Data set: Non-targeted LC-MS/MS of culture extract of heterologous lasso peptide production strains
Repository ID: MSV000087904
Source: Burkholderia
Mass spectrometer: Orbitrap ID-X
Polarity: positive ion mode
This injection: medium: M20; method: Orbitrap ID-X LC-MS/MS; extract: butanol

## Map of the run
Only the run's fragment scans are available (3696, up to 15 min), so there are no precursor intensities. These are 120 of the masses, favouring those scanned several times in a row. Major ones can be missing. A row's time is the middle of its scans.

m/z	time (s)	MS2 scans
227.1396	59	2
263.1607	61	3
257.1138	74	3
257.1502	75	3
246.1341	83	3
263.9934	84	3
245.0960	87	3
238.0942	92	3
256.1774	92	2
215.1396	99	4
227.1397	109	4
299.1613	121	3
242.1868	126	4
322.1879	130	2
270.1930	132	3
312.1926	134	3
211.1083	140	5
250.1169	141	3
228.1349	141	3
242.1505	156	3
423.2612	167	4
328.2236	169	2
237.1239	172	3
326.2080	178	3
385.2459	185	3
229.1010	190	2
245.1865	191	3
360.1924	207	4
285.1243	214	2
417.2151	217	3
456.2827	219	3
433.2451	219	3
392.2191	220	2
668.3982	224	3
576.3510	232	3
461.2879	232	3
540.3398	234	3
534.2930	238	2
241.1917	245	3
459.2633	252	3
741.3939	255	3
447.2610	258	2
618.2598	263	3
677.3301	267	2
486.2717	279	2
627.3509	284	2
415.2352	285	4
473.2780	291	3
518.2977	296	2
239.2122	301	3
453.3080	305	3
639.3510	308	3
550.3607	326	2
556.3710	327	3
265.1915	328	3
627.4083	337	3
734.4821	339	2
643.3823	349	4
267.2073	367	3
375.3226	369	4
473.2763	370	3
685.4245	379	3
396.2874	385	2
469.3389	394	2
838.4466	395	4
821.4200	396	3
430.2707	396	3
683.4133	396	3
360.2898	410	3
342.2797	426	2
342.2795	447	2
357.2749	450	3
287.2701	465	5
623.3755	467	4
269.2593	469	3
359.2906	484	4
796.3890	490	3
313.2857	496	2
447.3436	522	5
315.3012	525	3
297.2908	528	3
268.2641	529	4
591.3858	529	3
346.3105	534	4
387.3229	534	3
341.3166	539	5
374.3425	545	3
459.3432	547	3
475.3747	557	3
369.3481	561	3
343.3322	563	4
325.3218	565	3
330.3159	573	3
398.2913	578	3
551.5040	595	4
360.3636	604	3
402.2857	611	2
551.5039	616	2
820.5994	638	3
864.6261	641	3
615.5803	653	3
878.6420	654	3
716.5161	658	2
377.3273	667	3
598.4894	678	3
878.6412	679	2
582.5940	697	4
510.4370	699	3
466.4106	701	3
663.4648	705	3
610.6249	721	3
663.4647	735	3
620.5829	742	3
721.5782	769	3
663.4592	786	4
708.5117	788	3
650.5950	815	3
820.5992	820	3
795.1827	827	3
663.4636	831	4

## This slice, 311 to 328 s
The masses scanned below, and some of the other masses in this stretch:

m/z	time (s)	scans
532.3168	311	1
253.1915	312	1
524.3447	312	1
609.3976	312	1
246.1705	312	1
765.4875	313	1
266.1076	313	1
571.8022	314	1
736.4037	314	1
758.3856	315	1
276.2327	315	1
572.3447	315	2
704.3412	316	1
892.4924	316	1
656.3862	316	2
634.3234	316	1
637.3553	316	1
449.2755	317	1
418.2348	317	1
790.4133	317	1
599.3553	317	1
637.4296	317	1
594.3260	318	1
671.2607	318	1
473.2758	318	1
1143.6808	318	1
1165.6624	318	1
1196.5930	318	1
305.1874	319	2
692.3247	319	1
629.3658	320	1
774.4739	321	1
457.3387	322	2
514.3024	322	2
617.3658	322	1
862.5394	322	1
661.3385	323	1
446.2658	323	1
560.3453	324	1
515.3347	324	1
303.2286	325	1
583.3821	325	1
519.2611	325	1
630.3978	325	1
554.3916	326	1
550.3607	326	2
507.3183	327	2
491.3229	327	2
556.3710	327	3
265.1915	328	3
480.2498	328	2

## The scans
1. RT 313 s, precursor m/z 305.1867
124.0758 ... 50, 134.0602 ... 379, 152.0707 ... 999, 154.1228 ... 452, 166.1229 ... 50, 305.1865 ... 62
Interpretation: Likely formula C17H24N2O3 ([M+H]+, ion C17H25N2O3+). Likely class: Pyridines and derivatives.

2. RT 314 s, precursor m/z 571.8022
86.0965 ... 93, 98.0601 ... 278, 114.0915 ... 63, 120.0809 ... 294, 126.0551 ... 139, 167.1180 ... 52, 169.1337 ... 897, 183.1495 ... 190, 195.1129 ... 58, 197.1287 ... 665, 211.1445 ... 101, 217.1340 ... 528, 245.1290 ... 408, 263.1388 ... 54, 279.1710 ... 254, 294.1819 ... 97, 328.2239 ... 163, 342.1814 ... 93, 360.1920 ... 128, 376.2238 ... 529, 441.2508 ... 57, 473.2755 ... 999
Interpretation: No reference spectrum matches. No confident formula. Low-mass fragments fit 169.1337 C9H17N2O+, 126.0551 C6H8NO2+, 120.0809 C8H10N+, 98.0601 C5H8NO+, 86.0965 C5H12N+.

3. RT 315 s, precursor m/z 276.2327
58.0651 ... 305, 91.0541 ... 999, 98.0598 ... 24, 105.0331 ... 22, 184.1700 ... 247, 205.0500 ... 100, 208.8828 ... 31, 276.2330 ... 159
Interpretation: Ion formula C18H30NO+; adduct and structure open. Likely class: Benzene and substituted derivatives.

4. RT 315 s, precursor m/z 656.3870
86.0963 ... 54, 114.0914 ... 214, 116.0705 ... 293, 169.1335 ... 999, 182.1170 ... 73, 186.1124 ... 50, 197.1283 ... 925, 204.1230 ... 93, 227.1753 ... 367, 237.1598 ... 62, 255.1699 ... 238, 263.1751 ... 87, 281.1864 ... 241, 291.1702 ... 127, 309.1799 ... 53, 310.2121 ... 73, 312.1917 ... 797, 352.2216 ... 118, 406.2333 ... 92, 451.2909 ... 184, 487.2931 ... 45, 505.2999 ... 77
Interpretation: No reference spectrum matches. No confident formula. Low-mass fragments fit 169.1335 C9H17N2O+, 116.0705 C5H10NO2+, 114.0914 C6H12NO+, 86.0963 C5H12N+.

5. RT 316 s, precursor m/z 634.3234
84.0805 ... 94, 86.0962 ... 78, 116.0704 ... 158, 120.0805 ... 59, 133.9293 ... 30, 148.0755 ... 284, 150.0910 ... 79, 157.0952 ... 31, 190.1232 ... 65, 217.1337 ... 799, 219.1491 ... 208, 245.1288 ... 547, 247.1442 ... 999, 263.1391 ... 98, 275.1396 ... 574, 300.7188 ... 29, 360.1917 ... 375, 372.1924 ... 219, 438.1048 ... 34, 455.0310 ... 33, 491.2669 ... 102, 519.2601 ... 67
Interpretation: Best ion formula, uncertain: C32H45N5NaO7+. This ion alone may not settle the call.

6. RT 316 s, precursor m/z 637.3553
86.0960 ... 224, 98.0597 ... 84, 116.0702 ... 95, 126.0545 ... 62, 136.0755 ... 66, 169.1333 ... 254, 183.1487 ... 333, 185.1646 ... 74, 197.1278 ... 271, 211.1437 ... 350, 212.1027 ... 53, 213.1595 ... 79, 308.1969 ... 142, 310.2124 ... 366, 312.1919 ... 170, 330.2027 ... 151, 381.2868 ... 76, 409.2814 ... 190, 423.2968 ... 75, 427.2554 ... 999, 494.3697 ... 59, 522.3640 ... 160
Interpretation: Fragments: 427.2554 C20H35N4O6+, 310.2124 C16H28N3O3+, 211.1437 C11H19N2O2+. Likely formula C30H48N6O9 ([M+H]+, ion C30H49N6O9+). Likely class: Polypeptides.
Ranked candidates for C30H48N6O9 [M+H]+: CCC(C)C(NC(=O)C1CCCN1C(=O)C1CCCN1C(=O)C(NC(=O)C1CCC(=O)N1)C(C)C)C(=O)NC(C(=O)O)C(C)O (in silico) 0.07; CC(C)CC(NC(=O)C1CCCN1C(=O)C1CCCN1C(=O)C(NC(=O)C1CCC(=O)N1)C(C)C)C(=O)NC(C(=O)O)C(C)O (in silico) 0.07; other 0.86

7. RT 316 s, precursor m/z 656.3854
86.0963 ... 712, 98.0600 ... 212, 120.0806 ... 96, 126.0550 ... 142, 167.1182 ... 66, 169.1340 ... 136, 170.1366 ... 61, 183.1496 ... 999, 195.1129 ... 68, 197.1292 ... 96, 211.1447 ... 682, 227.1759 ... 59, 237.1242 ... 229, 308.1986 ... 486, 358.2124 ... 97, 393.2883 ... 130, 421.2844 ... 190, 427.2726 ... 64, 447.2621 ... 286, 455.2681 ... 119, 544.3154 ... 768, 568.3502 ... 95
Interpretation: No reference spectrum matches. No confident formula. Low-mass fragments fit 169.1340 C9H17N2O+, 126.0550 C6H8NO2+, 120.0806 C8H10N+, 98.0600 C5H8NO+, 86.0963 C5H12N+.

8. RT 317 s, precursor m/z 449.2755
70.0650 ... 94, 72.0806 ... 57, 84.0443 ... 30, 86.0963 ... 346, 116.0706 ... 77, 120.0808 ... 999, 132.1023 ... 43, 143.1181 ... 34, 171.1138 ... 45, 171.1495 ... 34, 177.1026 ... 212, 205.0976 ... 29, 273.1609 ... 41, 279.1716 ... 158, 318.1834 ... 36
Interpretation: Assigned product ions: 279.1716 C15H23N2O3+, 177.1026 C10H13N2O+, 120.0808 C8H10N+, 116.0706 C5H10NO2+, 86.0963 C5H12N+, 70.0650 C4H8N+. Likely formula C23H36N4O5 ([M+H]+, ion C23H37N4O5+).

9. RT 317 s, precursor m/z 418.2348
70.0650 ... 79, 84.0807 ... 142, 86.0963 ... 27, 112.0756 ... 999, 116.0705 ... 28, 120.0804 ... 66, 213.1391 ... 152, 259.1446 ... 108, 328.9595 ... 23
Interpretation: Assigned ions: 259.1446 C15H19N2O2+, 213.1391 C14H17N2+, 120.0804 C8H10N+, 112.0756 C6H10NO+, 84.0807 C5H10N+, 70.0650 C4H8N+. Likely formula C22H31N3O5 ([M+H]+, ion C22H32N3O5+). Likely class: Carboxylic acids and derivatives.

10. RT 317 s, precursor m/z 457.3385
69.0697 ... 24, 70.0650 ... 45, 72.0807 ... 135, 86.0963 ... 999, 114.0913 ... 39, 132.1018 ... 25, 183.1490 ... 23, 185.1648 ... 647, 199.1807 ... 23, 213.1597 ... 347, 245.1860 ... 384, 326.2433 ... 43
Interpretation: Assigned ions: 185.1648 C10H21N2O+, 86.0963 C5H12N+. Likely formula C23H44N4O5 ([M+H]+, ion C23H45N4O5+).

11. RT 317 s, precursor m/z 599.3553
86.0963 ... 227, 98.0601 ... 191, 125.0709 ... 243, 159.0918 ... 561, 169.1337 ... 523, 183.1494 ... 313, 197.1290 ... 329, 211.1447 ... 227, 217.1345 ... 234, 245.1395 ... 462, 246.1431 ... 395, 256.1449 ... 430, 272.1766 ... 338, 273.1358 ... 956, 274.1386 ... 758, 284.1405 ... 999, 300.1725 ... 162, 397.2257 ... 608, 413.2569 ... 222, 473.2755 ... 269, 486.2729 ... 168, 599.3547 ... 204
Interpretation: Assigned ions: 256.1449 C15H18N3O+, 169.1337 C9H17N2O+, 159.0918 C10H11N2+. Likely formula C31H46N6O6 ([M+H]+, ion C31H47N6O6+). Likely class: Polypeptides.

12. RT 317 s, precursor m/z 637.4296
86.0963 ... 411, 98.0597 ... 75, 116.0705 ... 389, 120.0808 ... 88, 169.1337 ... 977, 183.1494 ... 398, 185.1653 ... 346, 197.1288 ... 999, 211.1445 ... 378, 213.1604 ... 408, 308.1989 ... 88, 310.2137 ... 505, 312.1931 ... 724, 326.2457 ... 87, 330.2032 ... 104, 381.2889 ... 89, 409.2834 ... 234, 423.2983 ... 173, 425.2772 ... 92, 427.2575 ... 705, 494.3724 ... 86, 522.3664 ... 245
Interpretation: Assigned product ions: 310.2137 C16H28N3O3+, 213.1604 C11H21N2O2+, 197.1288 C10H17N2O2+, 183.1494 C10H19N2O+, 169.1337 C9H17N2O+, 86.0963 C5H12N+. Likely formula C32H56N6O7 ([M+H]+, ion C32H57N6O7+). Likely class: Polypeptides.

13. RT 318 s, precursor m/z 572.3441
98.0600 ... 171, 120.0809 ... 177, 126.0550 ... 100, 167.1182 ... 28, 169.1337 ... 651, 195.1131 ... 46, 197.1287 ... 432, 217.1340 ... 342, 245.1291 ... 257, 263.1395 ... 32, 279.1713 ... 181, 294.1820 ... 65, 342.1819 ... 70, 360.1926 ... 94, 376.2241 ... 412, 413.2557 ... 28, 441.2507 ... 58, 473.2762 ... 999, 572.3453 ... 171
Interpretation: Fragment formulas: 473.2762 C25H37N4O5+, 376.2241 C20H30N3O4+, 245.1291 C14H17N2O2+, 217.1340 C13H17N2O+, 197.1287 C10H17N2O2+, 169.1337 C9H17N2O+. [M+H]+ of C30H45N5O6; a weak lead is CC(C)CC(NC(=O)C(Cc1ccccc1)NC(=O)C1CCCN1C(=O)C1CCCN1C(=O)C(N)C(C)C)C(=O)O or something close to it. Likely class: Polypeptides.

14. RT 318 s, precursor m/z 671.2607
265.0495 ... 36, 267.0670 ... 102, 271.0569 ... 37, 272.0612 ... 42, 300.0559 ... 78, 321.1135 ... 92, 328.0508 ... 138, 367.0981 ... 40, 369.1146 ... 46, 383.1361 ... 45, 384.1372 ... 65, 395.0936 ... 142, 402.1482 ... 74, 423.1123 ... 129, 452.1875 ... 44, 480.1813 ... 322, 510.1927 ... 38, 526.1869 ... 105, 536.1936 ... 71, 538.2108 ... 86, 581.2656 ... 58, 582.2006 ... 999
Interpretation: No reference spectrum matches. Formula candidates: C37H39N2O10+ 0.46.

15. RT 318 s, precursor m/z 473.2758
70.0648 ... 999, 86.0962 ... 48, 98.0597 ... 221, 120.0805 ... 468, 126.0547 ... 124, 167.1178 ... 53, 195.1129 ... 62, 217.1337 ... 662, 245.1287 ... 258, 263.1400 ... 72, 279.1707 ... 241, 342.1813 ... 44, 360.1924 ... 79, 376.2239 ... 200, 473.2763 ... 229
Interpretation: Fragments: 217.1337 C13H17N2O+, 120.0805 C8H10N+, 70.0648 C4H8N+. Likely formula C25H36N4O5 ([M+H]+, ion C25H37N4O5+).
Ranked candidates for C25H36N4O5 [M+H]+: CC(C)CC(NC(=O)C(Cc1ccccc1)NC(=O)C1CCCN1C(=O)C1CCCN1)C(=O)O (in silico) 0.16; CCC(C)C(NC(=O)C(Cc1ccccc1)NC(=O)C1CCCN1C(=O)C1CCCN1)C(=O)O (in silico) 0.07; other 0.77

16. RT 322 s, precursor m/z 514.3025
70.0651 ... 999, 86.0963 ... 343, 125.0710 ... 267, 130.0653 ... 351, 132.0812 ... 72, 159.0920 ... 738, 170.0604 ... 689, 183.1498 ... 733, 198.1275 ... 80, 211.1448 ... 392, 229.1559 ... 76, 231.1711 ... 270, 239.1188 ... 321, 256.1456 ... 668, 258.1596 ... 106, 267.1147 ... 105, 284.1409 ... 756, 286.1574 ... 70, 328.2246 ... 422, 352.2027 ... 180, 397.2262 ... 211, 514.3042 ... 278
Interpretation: Fragments: 159.0920 C10H11N2+, 70.0651 C4H8N+. Best ion formula, uncertain: C27H40N5O5+.

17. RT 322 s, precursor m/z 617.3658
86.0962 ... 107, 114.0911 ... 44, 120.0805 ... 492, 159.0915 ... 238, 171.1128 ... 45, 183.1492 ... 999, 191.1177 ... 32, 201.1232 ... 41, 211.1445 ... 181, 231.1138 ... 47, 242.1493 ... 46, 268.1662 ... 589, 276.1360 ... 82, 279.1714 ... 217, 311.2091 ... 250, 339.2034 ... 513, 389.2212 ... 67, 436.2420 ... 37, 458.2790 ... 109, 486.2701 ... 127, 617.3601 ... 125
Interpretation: Likely formula C31H48N6O7 ([M+H]+, ion C31H49N6O7+). Likely class: Polypeptides. A better scan would help confirm this.

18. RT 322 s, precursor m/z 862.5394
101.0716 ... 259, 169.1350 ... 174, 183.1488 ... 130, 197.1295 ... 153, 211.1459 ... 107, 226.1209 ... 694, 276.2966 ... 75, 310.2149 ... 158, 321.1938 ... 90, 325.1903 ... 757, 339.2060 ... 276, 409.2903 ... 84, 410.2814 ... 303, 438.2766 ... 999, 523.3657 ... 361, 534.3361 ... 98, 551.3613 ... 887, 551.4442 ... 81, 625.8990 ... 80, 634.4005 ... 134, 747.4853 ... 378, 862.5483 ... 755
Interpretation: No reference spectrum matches. No confident formula. Low-mass fragments fit 101.0716 C4H9N2O+.

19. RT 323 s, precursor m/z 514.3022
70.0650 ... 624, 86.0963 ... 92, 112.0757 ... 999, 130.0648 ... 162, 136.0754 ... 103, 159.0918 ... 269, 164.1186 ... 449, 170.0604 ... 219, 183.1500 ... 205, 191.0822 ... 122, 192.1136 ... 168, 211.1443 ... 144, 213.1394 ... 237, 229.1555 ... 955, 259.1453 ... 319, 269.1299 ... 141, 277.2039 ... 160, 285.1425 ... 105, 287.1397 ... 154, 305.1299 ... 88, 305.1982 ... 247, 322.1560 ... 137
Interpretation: Likely formula C27H39N5O5 ([M+H]+, ion C27H40N5O5+). A better scan would help confirm this.

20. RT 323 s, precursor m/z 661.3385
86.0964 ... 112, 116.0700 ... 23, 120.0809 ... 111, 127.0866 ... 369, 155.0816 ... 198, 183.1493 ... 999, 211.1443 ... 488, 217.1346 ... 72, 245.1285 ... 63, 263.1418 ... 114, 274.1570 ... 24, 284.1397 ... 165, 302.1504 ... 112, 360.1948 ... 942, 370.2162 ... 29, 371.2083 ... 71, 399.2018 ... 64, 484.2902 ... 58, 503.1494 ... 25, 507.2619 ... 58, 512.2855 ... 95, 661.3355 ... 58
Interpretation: Peaks explained: 211.1443 C11H19N2O2+, 183.1493 C10H19N2O+, 127.0866 C6H11N2O+. Likely formula C32H48N6O7S ([M+H]+, ion C32H49N6O7S+). Likely class: Polypeptides.
Ranked candidates for C32H48N6O7S [M+H]+: CSCCC(NC(=O)C(CC(C)C)NC(=O)C1CCCN1C(=O)C(Cc1ccccc1)NC(=O)C1CCCN1C(=O)CN)C(=O)O (in silico) 0.16; CCC(C)C(NC(=O)C1CCCN1C(=O)C(Cc1ccccc1)NC(=O)C1CCCN1C(=O)CN)C(=O)NC(CCSC)C(=O)O (in silico) 0.05; other 0.79

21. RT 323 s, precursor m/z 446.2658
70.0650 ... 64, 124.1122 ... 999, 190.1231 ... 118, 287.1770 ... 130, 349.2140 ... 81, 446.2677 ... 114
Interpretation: Best ion formula, uncertain: C24H36N3O5+. This ion alone may not settle the call.

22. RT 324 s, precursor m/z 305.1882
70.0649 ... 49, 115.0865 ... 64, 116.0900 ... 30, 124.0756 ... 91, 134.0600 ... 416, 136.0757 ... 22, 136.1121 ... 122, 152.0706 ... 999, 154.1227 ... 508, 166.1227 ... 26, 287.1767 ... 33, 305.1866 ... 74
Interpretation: Fragments: 154.1227 C9H16NO+, 152.0706 C8H10NO2+, 136.1121 C9H14N+, 134.0600 C8H8NO+, 124.0756 C7H10NO+, 115.0865 C5H11N2O+. Likely formula C17H24N2O3 ([M+H]+, ion C17H25N2O3+). Likely class: Pyridines and derivatives.

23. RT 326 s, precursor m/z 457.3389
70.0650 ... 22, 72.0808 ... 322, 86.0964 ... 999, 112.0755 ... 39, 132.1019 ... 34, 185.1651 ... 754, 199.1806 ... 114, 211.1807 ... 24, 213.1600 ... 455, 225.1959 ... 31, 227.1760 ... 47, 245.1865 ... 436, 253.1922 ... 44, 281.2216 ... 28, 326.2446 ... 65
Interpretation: Fragments: 245.1865 C12H25N2O3+, 213.1600 C11H21N2O2+, 185.1651 C10H21N2O+, 86.0964 C5H12N+. Likely formula C23H44N4O5 ([M+H]+, ion C23H45N4O5+).

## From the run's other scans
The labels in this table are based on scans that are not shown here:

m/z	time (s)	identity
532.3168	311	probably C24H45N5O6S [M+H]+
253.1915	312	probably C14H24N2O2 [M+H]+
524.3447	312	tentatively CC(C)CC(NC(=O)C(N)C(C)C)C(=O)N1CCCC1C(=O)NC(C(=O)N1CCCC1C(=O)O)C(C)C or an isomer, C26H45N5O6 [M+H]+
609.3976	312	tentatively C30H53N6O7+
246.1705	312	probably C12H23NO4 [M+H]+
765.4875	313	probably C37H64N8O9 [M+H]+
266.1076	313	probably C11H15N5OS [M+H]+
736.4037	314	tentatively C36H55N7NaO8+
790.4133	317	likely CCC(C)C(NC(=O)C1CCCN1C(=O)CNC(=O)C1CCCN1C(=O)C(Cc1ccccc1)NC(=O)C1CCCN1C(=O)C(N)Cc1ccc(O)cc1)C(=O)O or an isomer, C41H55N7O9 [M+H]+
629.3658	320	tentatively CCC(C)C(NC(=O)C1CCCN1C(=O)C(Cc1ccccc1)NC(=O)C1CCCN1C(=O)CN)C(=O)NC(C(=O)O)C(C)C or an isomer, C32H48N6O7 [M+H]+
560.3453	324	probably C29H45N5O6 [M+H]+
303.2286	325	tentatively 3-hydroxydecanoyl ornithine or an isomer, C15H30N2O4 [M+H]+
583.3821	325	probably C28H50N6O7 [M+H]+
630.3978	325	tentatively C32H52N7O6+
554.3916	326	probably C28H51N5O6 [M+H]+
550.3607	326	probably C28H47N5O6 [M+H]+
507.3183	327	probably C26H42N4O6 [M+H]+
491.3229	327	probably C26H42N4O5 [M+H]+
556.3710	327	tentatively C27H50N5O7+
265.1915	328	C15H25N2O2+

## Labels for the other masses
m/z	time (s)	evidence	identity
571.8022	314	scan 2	unknown
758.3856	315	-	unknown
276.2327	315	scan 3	C18H30NO+
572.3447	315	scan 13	tentatively CC(C)CC(NC(=O)C(Cc1ccccc1)NC(=O)C1CCCN1C(=O)C1CCCN1C(=O)C(N)C(C)C)C(=O)O or an isomer, C30H45N5O6 [M+H]+
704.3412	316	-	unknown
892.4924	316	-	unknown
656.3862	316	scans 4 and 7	unknown
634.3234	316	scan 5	tentatively C32H45N5NaO7+
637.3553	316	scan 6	probably C30H48N6O9 [M+H]+
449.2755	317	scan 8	probably C23H36N4O5 [M+H]+
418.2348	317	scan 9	probably C22H31N3O5 [M+H]+
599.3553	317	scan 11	probably C31H46N6O6 [M+H]+
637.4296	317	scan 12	probably C32H56N6O7 [M+H]+
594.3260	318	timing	probably [M+Na]+ of the molecule that gives 572.3447 (C30H45N5O6)
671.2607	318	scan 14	unknown
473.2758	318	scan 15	probably C25H36N4O5 [M+H]+
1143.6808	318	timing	probably [2M+H]+ of the molecule that gives 572.3447 (C30H45N5O6)
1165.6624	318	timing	probably [2M+Na]+ of the molecule that gives 572.3447 (C30H45N5O6)
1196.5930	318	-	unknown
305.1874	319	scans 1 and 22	probably C17H24N2O3 [M+H]+
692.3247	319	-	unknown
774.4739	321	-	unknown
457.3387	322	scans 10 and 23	probably C23H44N4O5 [M+H]+
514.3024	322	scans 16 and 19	probably C27H39N5O5 [M+H]+
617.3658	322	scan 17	probably C31H48N6O7 [M+H]+
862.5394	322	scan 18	unknown
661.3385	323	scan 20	probably C32H48N6O7S [M+H]+
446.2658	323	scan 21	tentatively C24H36N3O5+
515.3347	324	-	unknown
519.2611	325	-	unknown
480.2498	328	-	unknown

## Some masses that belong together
- At 315 s, 4 masses probably come from one molecule, tentatively CC(C)CC(NC(=O)C(Cc1ccccc1)NC(=O)C1CCCN1C(=O)C1CCCN1C(=O)C(N)C(C)C)C(=O)O or an isomer (C30H45N5O6): 572.3447 [M+H]+, 594.3260 [M+Na]+, 1143.6808 [2M+H]+ and 1165.6624 [2M+Na]+.